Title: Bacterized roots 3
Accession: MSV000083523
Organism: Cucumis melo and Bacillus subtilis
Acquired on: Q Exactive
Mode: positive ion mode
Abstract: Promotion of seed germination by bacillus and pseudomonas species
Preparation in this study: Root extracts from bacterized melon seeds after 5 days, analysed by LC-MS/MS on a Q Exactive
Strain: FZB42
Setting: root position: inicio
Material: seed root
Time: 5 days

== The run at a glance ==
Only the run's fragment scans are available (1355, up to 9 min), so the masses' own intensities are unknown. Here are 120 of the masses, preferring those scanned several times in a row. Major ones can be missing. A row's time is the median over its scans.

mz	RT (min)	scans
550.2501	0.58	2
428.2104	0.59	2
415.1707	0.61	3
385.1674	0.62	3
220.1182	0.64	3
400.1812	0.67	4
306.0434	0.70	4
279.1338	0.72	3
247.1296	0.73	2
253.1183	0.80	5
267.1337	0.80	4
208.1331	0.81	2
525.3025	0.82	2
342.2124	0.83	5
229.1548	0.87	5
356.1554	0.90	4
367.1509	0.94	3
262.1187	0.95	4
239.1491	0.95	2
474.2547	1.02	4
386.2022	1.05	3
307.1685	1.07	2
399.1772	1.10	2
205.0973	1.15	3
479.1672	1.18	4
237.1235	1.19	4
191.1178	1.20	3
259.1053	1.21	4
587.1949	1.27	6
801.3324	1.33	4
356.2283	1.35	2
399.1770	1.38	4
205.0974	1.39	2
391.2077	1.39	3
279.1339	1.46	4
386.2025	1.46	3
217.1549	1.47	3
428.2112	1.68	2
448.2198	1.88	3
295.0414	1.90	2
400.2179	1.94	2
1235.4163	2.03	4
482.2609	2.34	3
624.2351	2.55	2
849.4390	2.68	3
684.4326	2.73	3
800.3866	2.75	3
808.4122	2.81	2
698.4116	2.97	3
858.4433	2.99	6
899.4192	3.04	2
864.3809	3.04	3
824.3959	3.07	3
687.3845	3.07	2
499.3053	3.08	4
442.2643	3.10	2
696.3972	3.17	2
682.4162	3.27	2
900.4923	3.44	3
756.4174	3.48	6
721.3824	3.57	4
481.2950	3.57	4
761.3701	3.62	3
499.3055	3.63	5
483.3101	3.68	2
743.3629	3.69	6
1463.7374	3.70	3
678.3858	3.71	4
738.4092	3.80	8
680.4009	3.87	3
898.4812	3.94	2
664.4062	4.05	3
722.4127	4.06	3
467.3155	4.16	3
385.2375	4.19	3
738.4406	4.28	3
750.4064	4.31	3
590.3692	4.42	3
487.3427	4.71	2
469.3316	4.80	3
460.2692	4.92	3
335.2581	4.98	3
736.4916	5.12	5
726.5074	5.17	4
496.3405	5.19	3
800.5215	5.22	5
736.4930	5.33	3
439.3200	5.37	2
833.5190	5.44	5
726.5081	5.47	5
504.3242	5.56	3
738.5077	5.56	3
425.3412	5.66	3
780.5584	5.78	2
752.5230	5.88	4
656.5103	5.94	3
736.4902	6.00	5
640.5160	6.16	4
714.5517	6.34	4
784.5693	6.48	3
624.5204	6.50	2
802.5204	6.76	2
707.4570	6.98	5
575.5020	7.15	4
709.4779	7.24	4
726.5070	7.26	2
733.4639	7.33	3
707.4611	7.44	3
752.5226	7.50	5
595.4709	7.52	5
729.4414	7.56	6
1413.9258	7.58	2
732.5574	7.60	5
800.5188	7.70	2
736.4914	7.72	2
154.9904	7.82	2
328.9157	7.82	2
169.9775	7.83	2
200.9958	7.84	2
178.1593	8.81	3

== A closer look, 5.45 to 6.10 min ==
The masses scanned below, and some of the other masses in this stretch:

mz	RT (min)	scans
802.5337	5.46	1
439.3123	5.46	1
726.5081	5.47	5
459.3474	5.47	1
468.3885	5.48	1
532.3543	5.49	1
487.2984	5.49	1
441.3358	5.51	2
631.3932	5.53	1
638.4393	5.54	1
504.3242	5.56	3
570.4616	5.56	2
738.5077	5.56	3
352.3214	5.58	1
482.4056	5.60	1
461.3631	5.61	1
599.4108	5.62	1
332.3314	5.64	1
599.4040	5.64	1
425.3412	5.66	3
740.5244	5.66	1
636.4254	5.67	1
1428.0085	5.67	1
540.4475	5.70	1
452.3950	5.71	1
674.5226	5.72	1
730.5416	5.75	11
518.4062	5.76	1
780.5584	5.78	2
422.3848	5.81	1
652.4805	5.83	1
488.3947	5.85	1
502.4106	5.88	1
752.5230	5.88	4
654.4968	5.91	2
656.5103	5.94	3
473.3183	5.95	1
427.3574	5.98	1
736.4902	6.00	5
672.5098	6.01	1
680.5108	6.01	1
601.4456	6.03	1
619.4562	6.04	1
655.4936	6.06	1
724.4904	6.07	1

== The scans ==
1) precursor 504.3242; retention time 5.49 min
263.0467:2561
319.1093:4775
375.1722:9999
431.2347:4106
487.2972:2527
[M+NH4]+ of C29H43O4P; best candidate, uncertain: CC(C)(C)c1cc2c(c(C(C)(C)C)c1)OP(=O)(O)Oc1c(cc(C(C)(C)C)cc1C(C)(C)C)C2. (p = 0.63).
Peaks: 263.0467: C13H12O4P+; 319.1093: C17H20O4P+; 375.1722: C21H28O4P+; 431.2347: C25H36O4P+; 487.2972: C29H44O4P+
Structure candidates for C29H43O4P [M+NH4]+, most likely first: CC(C)(C)c1cc2c(c(C(C)(C)C)c1)OP(=O)(O)Oc1c(cc(C(C)(C)C)cc1C(C)(C)C)C2 0.63; something else 0.37

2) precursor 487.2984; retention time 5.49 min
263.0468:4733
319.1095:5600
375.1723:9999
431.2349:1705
Elutes with scan 1, and the two masses fit one molecule, C29H43O4P, as [M+NH4]+ there and [M+H]+ here. [M+H]+ of C29H43O4P; best candidate, uncertain: CC(C)(C)c1cc2c(c(C(C)(C)C)c1)OP(=O)(O)Oc1c(cc(C(C)(C)C)cc1C(C)(C)C)C2. (p = 0.54).
Peaks: 263.0468: C13H12O4P+; 319.1095: C17H20O4P+; 375.1723: C21H28O4P+; 431.2349: C25H36O4P+
Structure candidates for C29H43O4P [M+H]+, most likely first: CC(C)(C)c1cc2c(c(C(C)(C)C)c1)OP(=O)(O)Oc1c(cc(C(C)(C)C)cc1C(C)(C)C)C2 0.54; CC(C)(C)c1ccc2c(C(C)(C)C)c1Cc1c(C(C)(C)C)ccc(c1C(C)(C)C)OP(=O)(O)O2 0.04; COP1(=O)Oc2c(cc(C(C)(C)C)cc2C(C)(C)C)-c2cc(C(C)(C)C)cc(C(C)(C)C)c2O1 0.04; CC(C)(C)c1cc2c(c(C(C)(C)C)c1)Cc1c(cc(C(C)(C)C)cc1C(C)(C)C)OP(=O)(O)O2 0.04; something else 0.34

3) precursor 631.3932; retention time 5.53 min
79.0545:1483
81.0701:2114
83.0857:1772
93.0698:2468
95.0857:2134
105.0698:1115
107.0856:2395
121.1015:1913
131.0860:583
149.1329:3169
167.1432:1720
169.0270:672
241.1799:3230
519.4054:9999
Small ions: 167.1432 C11H19O+, 149.1329 C11H17+, 131.0860 C10H11+, 121.1015 C9H13+, 107.0856 C8H11+, 105.0698 C8H9+, 95.0857 C7H11+, 93.0698 C7H9+, 83.0857 C6H11+, 81.0701 C6H9+, 79.0545 C6H7+.

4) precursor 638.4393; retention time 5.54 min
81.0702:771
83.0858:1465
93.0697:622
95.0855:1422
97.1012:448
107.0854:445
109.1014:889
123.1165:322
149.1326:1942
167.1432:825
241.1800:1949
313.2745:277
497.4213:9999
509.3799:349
Ion formula C32H65NO9P+; adduct and structure open. (p = 1.00).
Peaks: 81.0702: C6H9+; 83.0858: C6H11+; 93.0697: C7H9+; 95.0855: C7H11+; 97.1012: C7H13+; 107.0854: C8H11+; 109.1014: C8H13+; 149.1326: C11H17+; 167.1432: C11H19O+; 241.1800: C14H25O3+; 497.4213: C30H57O5+

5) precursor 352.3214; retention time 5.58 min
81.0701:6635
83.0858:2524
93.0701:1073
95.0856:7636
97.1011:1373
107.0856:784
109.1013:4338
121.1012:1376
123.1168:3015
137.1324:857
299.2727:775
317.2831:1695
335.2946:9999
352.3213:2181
Tentatively the lipid FA 22:3 (C22H38O2, [M+NH4]+). (p = 0.55).
Peaks: 81.0701: C6H9+; 83.0858: C6H11+; 93.0701: C7H9+; 95.0856: C7H11+; 97.1011: C7H13+; 107.0856: C8H11+; 109.1013: C8H13+; 121.1012: C9H13+; 123.1168: C9H15+; 137.1324: C10H17+; 299.2727: C22H35+; 317.2831: C22H37O+; 335.2946: C22H39O2+; 352.3213: C22H42NO2+ precursor

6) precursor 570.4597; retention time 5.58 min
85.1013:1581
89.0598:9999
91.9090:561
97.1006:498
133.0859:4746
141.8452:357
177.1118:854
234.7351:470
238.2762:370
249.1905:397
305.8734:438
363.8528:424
C29H64NO9+; most likely C29H60O9 as [M+NH4]+. No structure assigned. (p = 0.91). Class: Organooxygen compounds.
Peaks: 85.1013: C6H13+; 89.0598: C4H9O2+; 97.1006: C7H13+; 133.0859: C6H13O3+; 177.1118: C8H17O4+
Structure candidates for C29H60O9 [M+NH4]+, most likely first: CCCCCCCCCCCC(C)OCCOCCOCCOCCOCCOCCOCCOCCO 0.26; CCCCCCCCCCCCCOCCOCCOCCOCCOCCOCCOCCOCCO 0.14; CCCCCCCCCCC(CC)OCCOCCOCCOCCOCCOCCOCCOCCO (in silico) 0.04; CCCCCCC(CCCCCC)OCCOCCOCCOCCOCCOCCOCCOCCO (in silico) 0.03; something else 0.53

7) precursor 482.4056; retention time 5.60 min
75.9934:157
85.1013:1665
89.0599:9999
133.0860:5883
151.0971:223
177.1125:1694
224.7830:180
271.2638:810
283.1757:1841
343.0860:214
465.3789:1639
C25H56NO7+; most likely C25H52O7 as [M+NH4]+. No structure assigned. (p = 0.91).
Peaks: 85.1013: C6H13+; 283.1757: C12H27O7+; 465.3789: C25H53O7+
Structure candidates for C25H52O7 [M+NH4]+, most likely first: CCCCCCCCCCCCCOCCOCCOCCOCCOCCOCCO 0.28; CCCCCCCCCCCC(C)OCCOCCOCCOCCOCCOCCO (in silico) 0.06; something else 0.66

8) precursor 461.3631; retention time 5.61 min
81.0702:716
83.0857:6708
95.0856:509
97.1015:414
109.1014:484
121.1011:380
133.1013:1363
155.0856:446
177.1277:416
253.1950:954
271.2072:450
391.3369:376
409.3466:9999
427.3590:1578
Ion formula C29H49O4+; adduct and structure open.

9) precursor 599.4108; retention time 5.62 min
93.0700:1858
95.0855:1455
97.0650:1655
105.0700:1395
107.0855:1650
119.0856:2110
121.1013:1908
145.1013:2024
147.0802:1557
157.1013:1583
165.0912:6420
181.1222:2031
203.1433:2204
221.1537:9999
Tentative composition C40H55O4+. (p = 0.81).
Peaks: 93.0700: C7H9+; 95.0855: C7H11+; 97.0650: C6H9O+; 105.0700: C8H9+; 107.0855: C8H11+; 119.0856: C9H11+; 121.1013: C9H13+; 145.1013: C11H13+; 147.0802: C10H11O+; 157.1013: C12H13+; 165.0912: C10H13O2+; 181.1222: C11H17O2+; 203.1433: C14H19O+; 221.1537: C14H21O2+

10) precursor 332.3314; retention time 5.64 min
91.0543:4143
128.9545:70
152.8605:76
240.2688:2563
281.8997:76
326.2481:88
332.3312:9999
[M]+ of C23H42N; probably Benzyl-dimethyl-tetradecylammonium, CCCCCCCCCCCCCC[N+](C)(C)Cc1ccccc1 or a near isomer. (p = 0.82).
Peaks: 91.0543: C7H7+; 240.2688: C16H34N+; 332.3312: C23H42N+ precursor
Structure candidates for C23H42N [M]+, most likely first: Benzyl-dimethyl-tetradecylammonium, CCCCCCCCCCCCCC[N+](C)(C)Cc1ccccc1 0.46; something else 0.54

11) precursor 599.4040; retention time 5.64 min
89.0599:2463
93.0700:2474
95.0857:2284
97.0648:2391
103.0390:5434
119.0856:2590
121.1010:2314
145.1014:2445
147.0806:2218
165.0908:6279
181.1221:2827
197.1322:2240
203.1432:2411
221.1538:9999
Small ions: 145.1014 C11H13+, 121.1010 C9H13+, 119.0856 C9H11+, 103.0390 C4H7O3+, 97.0648 C6H9O+, 95.0857 C7H11+, 93.0700 C7H9+, 89.0599 C4H9O2+. Formula candidates: C35H55N2O6+, score 0.11.

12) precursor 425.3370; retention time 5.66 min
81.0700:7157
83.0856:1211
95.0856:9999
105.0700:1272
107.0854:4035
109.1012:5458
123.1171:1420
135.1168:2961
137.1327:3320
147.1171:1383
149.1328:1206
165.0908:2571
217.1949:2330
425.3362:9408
Best formula C24H44N2O4 as [M+H]+; not identified further.
Peaks: 81.0700: C6H9+; 83.0856: C6H11+; 95.0856: C7H11+; 105.0700: C8H9+; 107.0854: C8H11+; 109.1012: C8H13+; 123.1171: C9H15+; 135.1168: C10H15+; 137.1327: C10H17+; 147.1171: C11H15+; 149.1328: C11H17+; 165.0908: C10H13O2+; 217.1949: C16H25+; 425.3362: C24H45N2O4+ precursor

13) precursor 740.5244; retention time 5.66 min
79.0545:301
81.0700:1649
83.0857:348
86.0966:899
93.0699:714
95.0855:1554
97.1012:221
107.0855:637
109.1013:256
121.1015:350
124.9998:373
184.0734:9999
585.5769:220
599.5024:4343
Ion formula C41H75NO8P+; adduct and structure open. (p = 1.00).
Peaks: 81.0700: C6H9+; 86.0966: C5H12N+; 93.0699: C7H9+; 95.0855: C7H11+; 107.0855: C8H11+; 184.0734: C5H15NO4P+; 599.5024: C39H67O4+

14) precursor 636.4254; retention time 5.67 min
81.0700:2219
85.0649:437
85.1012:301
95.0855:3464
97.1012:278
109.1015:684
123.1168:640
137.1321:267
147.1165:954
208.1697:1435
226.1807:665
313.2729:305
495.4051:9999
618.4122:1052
Tentatively the lipid PE 27:1;O (C32H62NO9P, [M+H]+). (p = 0.71).
Peaks: 81.0700: C6H9+; 85.0649: C5H9O+; 95.0855: C7H11+; 109.1015: C8H13+; 123.1168: C9H15+; 147.1165: C11H15+; 208.1697: C13H22NO+; 226.1807: C13H24NO2+; 495.4051: C30H55O5+; 618.4122: C32H61NO8P+

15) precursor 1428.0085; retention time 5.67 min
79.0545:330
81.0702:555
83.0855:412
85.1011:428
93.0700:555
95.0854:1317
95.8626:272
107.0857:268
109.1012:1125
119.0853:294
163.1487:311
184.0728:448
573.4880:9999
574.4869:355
Ion formula C78H145N2O16P2+; adduct and structure open. This ion alone may not settle the call. Some main peaks are unassigned, so the spectrum may be mixed.

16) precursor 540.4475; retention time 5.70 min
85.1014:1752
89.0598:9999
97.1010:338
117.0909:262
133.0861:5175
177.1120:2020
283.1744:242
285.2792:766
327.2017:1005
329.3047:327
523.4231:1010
Tentatively CCCCCCCCCCCCCCOCCOCCOCCOCCOCCOCCOCCO or a related isomer (C28H58O8, [M+NH4]+). (p = 0.52). Class: Organooxygen compounds.
Peaks: 85.1014: C6H13+; 285.2792: C18H37O2+; 327.2017: C14H31O8+; 523.4231: C28H59O8+

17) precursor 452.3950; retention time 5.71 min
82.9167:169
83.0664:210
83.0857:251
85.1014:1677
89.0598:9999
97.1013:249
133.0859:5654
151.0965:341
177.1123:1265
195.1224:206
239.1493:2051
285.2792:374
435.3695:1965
[M+NH4]+ of C24H50O6; probably CCCCCCCCCCCCCCOCCOCCOCCOCCOCCO or a near isomer. (p = 0.73).
Peaks: 85.1014: C6H13+; 239.1493: C10H23O6+; 435.3695: C24H51O6+

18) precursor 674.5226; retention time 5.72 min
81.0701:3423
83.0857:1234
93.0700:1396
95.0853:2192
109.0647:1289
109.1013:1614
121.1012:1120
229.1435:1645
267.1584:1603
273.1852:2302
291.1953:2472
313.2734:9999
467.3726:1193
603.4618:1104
Tentative composition C37H72NO9+. (p = 0.50).
Peaks: 81.0701: C6H9+; 83.0857: C6H11+; 93.0700: C7H9+; 95.0853: C7H11+; 109.0647: C7H9O+; 109.1013: C8H13+; 121.1012: C9H13+; 229.1435: C12H21O4+; 267.1584: C15H23O4+; 273.1852: C18H25O2+; 291.1953: C18H27O3+; 313.2734: C19H37O3+; 467.3726: C28H51O5+; 603.4618: C37H63O6+

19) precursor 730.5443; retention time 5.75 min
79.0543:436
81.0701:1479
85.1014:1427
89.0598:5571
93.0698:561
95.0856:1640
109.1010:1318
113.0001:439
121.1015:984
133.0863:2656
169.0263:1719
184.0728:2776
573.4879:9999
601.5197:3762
Small ions: 133.0863 C6H13O3+, 121.1015 C9H13+, 109.1010 C8H13+, 95.0856 C7H11+, 93.0698 C7H9+, 89.0598 C4H9O2+, 85.1014 C6H13+, 81.0701 C6H9+. Formula candidates: C40H76NO10+, score 0.27.

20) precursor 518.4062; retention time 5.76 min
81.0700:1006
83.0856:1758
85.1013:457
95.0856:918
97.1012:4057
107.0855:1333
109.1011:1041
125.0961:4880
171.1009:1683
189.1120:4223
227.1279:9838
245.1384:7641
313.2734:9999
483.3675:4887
Tentative composition C28H56NO7+.
Peaks: 81.0700: C6H9+; 83.0856: C6H11+; 85.1013: C6H13+; 95.0856: C7H11+; 97.1012: C7H13+; 107.0855: C8H11+; 109.1011: C8H13+; 125.0961: C8H13O+; 171.1009: C9H15O3+; 189.1120: C9H17O4+; 227.1279: C12H19O4+; 245.1384: C12H21O5+; 313.2734: C19H37O3+; 483.3675: C28H51O6+

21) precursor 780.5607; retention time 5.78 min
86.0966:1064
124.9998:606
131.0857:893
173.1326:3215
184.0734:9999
Small ions: 173.1326 C13H17+, 131.0857 C10H11+, 86.0966 C5H12N+.

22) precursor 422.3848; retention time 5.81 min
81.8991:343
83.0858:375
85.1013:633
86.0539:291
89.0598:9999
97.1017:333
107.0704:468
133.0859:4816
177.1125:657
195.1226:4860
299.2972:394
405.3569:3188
Tentatively 2-[2-[2-(2-pentadecoxyethoxy)ethoxy]ethoxy]ethanol, CCCCCCCCCCCCCCCOCCOCCOCCOCCO or a related isomer (C23H48O5, [M+NH4]+). (p = 0.69).
Peaks: 85.1013: C6H13+; 107.0704: C4H11O3+; 195.1226: C8H19O5+; 405.3569: C23H49O5+

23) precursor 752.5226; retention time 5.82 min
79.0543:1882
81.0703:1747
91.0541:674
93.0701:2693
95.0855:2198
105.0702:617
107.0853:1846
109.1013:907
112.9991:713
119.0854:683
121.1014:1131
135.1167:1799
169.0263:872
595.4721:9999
Tentatively CCC=CCC=CCC=CCC=CCCCCC(=O)OC(COC(=O)CCCCCCCC=CCC=CCCCCCC)COP(=O)(O)OCC or a related isomer (C42H71O8P, [M+NH4]+). (p = 0.52).
Peaks: 79.0543: C6H7+; 81.0703: C6H9+; 91.0541: C7H7+; 93.0701: C7H9+; 95.0855: C7H11+; 105.0702: C8H9+; 107.0853: C8H11+; 109.1013: C8H13+; 112.9991: CH6O4P+; 119.0854: C9H11+; 121.1014: C9H13+; 135.1167: C10H15+; 169.0263: C4H10O5P+

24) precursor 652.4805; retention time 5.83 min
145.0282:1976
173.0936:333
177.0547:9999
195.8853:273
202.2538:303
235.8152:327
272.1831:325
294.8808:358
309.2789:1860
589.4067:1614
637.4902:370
C37H66NO8+; most likely C37H62O8 as [M+NH4]+. No structure assigned. (p = 0.94).
Peaks: 145.0282: C9H5O2+; 177.0547: C10H9O3+; 309.2789: C20H37O2+; 589.4067: C35H57O7+
Structure candidates for C37H62O8 [M+NH4]+, most likely first: COc1cc(C=CC(=O)OCCCCCCCCCCCCCCCCCCCCCCCC(=O)OCC(O)CO)ccc1O 0.48; something else 0.52

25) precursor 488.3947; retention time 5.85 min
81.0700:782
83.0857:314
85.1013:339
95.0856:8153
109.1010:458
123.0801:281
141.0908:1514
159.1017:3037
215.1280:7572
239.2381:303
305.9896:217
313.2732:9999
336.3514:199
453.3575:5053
Ion formula C27H54NO6+; adduct and structure open. (p = 0.99).
Peaks: 81.0700: C6H9+; 95.0856: C7H11+; 109.1010: C8H13+; 141.0908: C8H13O2+; 159.1017: C8H15O3+; 215.1280: C11H19O4+; 313.2732: C19H37O3+; 453.3575: C27H49O5+

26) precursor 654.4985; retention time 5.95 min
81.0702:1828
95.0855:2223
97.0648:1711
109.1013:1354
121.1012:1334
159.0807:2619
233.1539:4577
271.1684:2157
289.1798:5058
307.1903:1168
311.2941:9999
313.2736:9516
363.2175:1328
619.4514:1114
C37H68NO8+; most likely C37H64O8 as [M+NH4]+. No structure assigned. (p = 0.98).
Peaks: 81.0702: C6H9+; 95.0855: C7H11+; 97.0648: C6H9O+; 109.1013: C8H13+; 121.1012: C9H13+; 159.0807: C11H11O+; 233.1539: C15H21O2+; 271.1684: C18H23O2+; 289.1798: C18H25O3+; 307.1903: C18H27O4+; 311.2941: C20H39O2+; 313.2736: C19H37O3+

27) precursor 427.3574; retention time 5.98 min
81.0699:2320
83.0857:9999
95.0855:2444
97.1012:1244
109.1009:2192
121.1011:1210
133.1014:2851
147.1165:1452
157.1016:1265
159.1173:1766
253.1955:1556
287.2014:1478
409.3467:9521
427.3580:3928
C29H47O2+; most likely C29H46O2 as [M+H]+. No structure assigned. (p = 0.91). Class: Steroids and steroid derivatives.
Peaks: 81.0699: C6H9+; 83.0857: C6H11+; 95.0855: C7H11+; 97.1012: C7H13+; 109.1009: C8H13+; 121.1011: C9H13+; 133.1014: C10H13+; 147.1165: C11H15+; 157.1016: C12H13+; 159.1173: C12H15+; 253.1955: C19H25+; 287.2014: C19H27O2+; 409.3467: C29H45O+; 427.3580: C29H47O2+ precursor
Structure candidates for C29H46O2 [M+H]+, most likely first: 7-Oxostigmasterol, CCC(C=CC(C)C1CCC2C3C(=O)C=C4CC(O)CCC4(C)C3CCC12C)C(C)C 0.16; 6-Hydroxystigmasta-4,22-dien-3-one, CCC(C=CC(C)C1CCC2C3CC(O)C4=CC(=O)CCC4(C)C3CCC12C)C(C)C 0.13; CCC(C=CC(C)C1CCC2C3CC(=O)C4CC5OC5CC4(C)C3CCC12C)C(C)C 0.10; something else 0.61

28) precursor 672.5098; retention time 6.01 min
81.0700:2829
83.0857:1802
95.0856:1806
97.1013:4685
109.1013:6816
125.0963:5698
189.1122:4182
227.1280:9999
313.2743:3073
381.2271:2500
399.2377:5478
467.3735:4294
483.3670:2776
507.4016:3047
Tentative composition C37H70NO9+.
Peaks: 81.0700: C6H9+; 83.0857: C6H11+; 95.0856: C7H11+; 97.1013: C7H13+; 109.1013: C8H13+; 125.0963: C8H13O+; 189.1122: C9H17O4+; 227.1280: C12H19O4+; 313.2743: C19H37O3+; 399.2377: C21H35O7+; 467.3735: C28H51O5+; 483.3670: C28H51O6+

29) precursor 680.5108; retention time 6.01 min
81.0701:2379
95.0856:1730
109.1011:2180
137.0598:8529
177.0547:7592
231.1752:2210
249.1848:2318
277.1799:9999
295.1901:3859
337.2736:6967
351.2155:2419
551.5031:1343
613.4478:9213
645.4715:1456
C39H70NO8+; most likely C39H66O8 as [M+NH4]+. No structure assigned. (p = 0.94).
Peaks: 81.0701: C6H9+; 95.0856: C7H11+; 109.1011: C8H13+; 137.0598: C8H9O2+; 177.0547: C10H9O3+; 231.1752: C16H23O+; 249.1848: C16H25O2+; 277.1799: C17H25O3+; 295.1901: C17H27O4+; 337.2736: C21H37O3+; 351.2155: C20H31O5+; 551.5031: C35H67O4+; 613.4478: C38H61O6+; 645.4715: C39H65O7+

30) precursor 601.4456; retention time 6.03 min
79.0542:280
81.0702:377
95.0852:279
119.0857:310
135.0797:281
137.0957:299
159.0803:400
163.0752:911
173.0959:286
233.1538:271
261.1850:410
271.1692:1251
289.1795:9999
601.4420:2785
Tentative composition C37H61O6+. This ion alone may not settle the call. (p = 0.75).
Peaks: 159.0803: C11H11O+; 163.0752: C10H11O2+; 261.1850: C17H25O2+; 271.1692: C18H23O2+; 289.1795: C18H25O3+; 601.4420: C37H61O6+ precursor

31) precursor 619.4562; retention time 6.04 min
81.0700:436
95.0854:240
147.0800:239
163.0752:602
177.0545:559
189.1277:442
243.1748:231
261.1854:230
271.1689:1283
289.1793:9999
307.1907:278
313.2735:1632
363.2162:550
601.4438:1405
Tentative composition C37H63O7+.
Peaks: 81.0700: C6H9+; 163.0752: C10H11O2+; 177.0545: C10H9O3+; 189.1277: C13H17O+; 271.1689: C18H23O2+; 289.1793: C18H25O3+; 313.2735: C19H37O3+; 363.2162: C21H31O5+; 601.4438: C37H61O6+

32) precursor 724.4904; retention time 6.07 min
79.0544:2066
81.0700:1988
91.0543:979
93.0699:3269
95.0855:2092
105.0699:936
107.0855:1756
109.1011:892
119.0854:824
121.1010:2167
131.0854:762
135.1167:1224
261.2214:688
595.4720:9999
Ion formula C38H72NNaO8P+; adduct and structure open. This ion alone may not settle the call. (p = 0.97).
Peaks: 79.0544: C6H7+; 81.0700: C6H9+; 91.0543: C7H7+; 93.0699: C7H9+; 95.0855: C7H11+; 105.0699: C8H9+; 107.0855: C8H11+; 109.1011: C8H13+; 119.0854: C9H11+; 121.1010: C9H13+; 131.0854: C10H11+; 135.1167: C10H15+; 261.2214: C18H29O+

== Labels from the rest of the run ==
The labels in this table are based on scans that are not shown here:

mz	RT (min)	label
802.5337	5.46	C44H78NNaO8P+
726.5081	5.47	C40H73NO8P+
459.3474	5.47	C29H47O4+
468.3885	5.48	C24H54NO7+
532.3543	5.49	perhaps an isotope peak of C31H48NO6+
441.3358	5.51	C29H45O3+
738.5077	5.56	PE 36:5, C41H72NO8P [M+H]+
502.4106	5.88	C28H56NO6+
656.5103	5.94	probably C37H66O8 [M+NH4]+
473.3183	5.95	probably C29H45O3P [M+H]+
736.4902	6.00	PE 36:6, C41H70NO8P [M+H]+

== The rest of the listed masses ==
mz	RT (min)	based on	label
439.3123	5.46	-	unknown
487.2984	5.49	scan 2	tentatively CC(C)(C)c1cc2c(c(C(C)(C)C)c1)OP(=O)(O)Oc1c(cc(C(C)(C)C)cc1C(C)(C)C)C2, C29H43O4P [M+H]+, usually a lab contaminant
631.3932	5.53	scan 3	unknown
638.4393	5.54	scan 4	C32H65NO9P+
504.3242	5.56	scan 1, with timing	probably [M+NH4]+ of the molecule that gives 487.2984 (C29H43O4P), usually a lab contaminant
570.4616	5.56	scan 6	probably C29H60O9 [M+NH4]+
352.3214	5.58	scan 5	tentatively FA 22:3, C22H38O2 [M+NH4]+
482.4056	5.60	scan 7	probably C25H52O7 [M+NH4]+
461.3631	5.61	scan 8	probably C29H49O4+
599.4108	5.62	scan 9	tentatively C40H55O4+
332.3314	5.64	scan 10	likely Benzyl-dimethyl-tetradecylammonium or an isomer, C23H42N [M]+, usually a lab contaminant
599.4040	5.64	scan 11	unknown
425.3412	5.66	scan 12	probably C24H44N2O4 [M+H]+
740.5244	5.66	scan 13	C41H75NO8P+
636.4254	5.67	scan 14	tentatively PE 27:1;O, C32H62NO9P [M+H]+
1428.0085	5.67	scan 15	probably C78H145N2O16P2+ (the spectrum may be mixed)
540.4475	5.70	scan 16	tentatively CCCCCCCCCCCCCCOCCOCCOCCOCCOCCOCCOCCO or an isomer, C28H58O8 [M+NH4]+, usually a lab contaminant
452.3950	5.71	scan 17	likely CCCCCCCCCCCCCCOCCOCCOCCOCCOCCO or an isomer, C24H50O6 [M+NH4]+, usually a lab contaminant
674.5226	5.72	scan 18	tentatively C37H72NO9+
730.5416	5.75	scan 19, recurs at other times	unknown (perhaps background, or a peak's tail)
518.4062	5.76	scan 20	tentatively C28H56NO7+
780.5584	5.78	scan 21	unknown
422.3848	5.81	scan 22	tentatively 2-[2-[2-(2-pentadecoxyethoxy)ethoxy]ethoxy]ethanol or an isomer, C23H48O5 [M+NH4]+, usually a lab contaminant
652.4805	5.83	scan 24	probably C37H62O8 [M+NH4]+
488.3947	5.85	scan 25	C27H54NO6+
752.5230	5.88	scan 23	tentatively CCC=CCC=CCC=CCC=CCCCCC(=O)OC(COC(=O)CCCCCCCC=CCC=CCCCCCC)COP(=O)(O)OCC or an isomer, C42H71O8P [M+NH4]+
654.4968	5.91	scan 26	probably C37H64O8 [M+NH4]+
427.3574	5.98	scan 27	probably C29H46O2 [M+H]+
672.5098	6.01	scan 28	tentatively C37H70NO9+
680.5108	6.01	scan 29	probably C39H66O8 [M+NH4]+
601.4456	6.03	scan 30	tentatively C37H61O6+
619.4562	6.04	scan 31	tentatively C37H63O7+
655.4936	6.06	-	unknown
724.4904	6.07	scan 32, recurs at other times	probably C38H72NNaO8P+ (perhaps background, or a peak's tail)

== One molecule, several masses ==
- At 5.49 min, 2 masses probably come from one molecule, tentatively CC(C)(C)c1cc2c(c(C(C)(C)C)c1)OP(=O)(O)Oc1c(cc(C(C)(C)C)cc1C(C)(C)C)C2 (C29H43O4P), usually a lab contaminant: 487.2984 [M+H]+ and 504.3242 [M+NH4]+.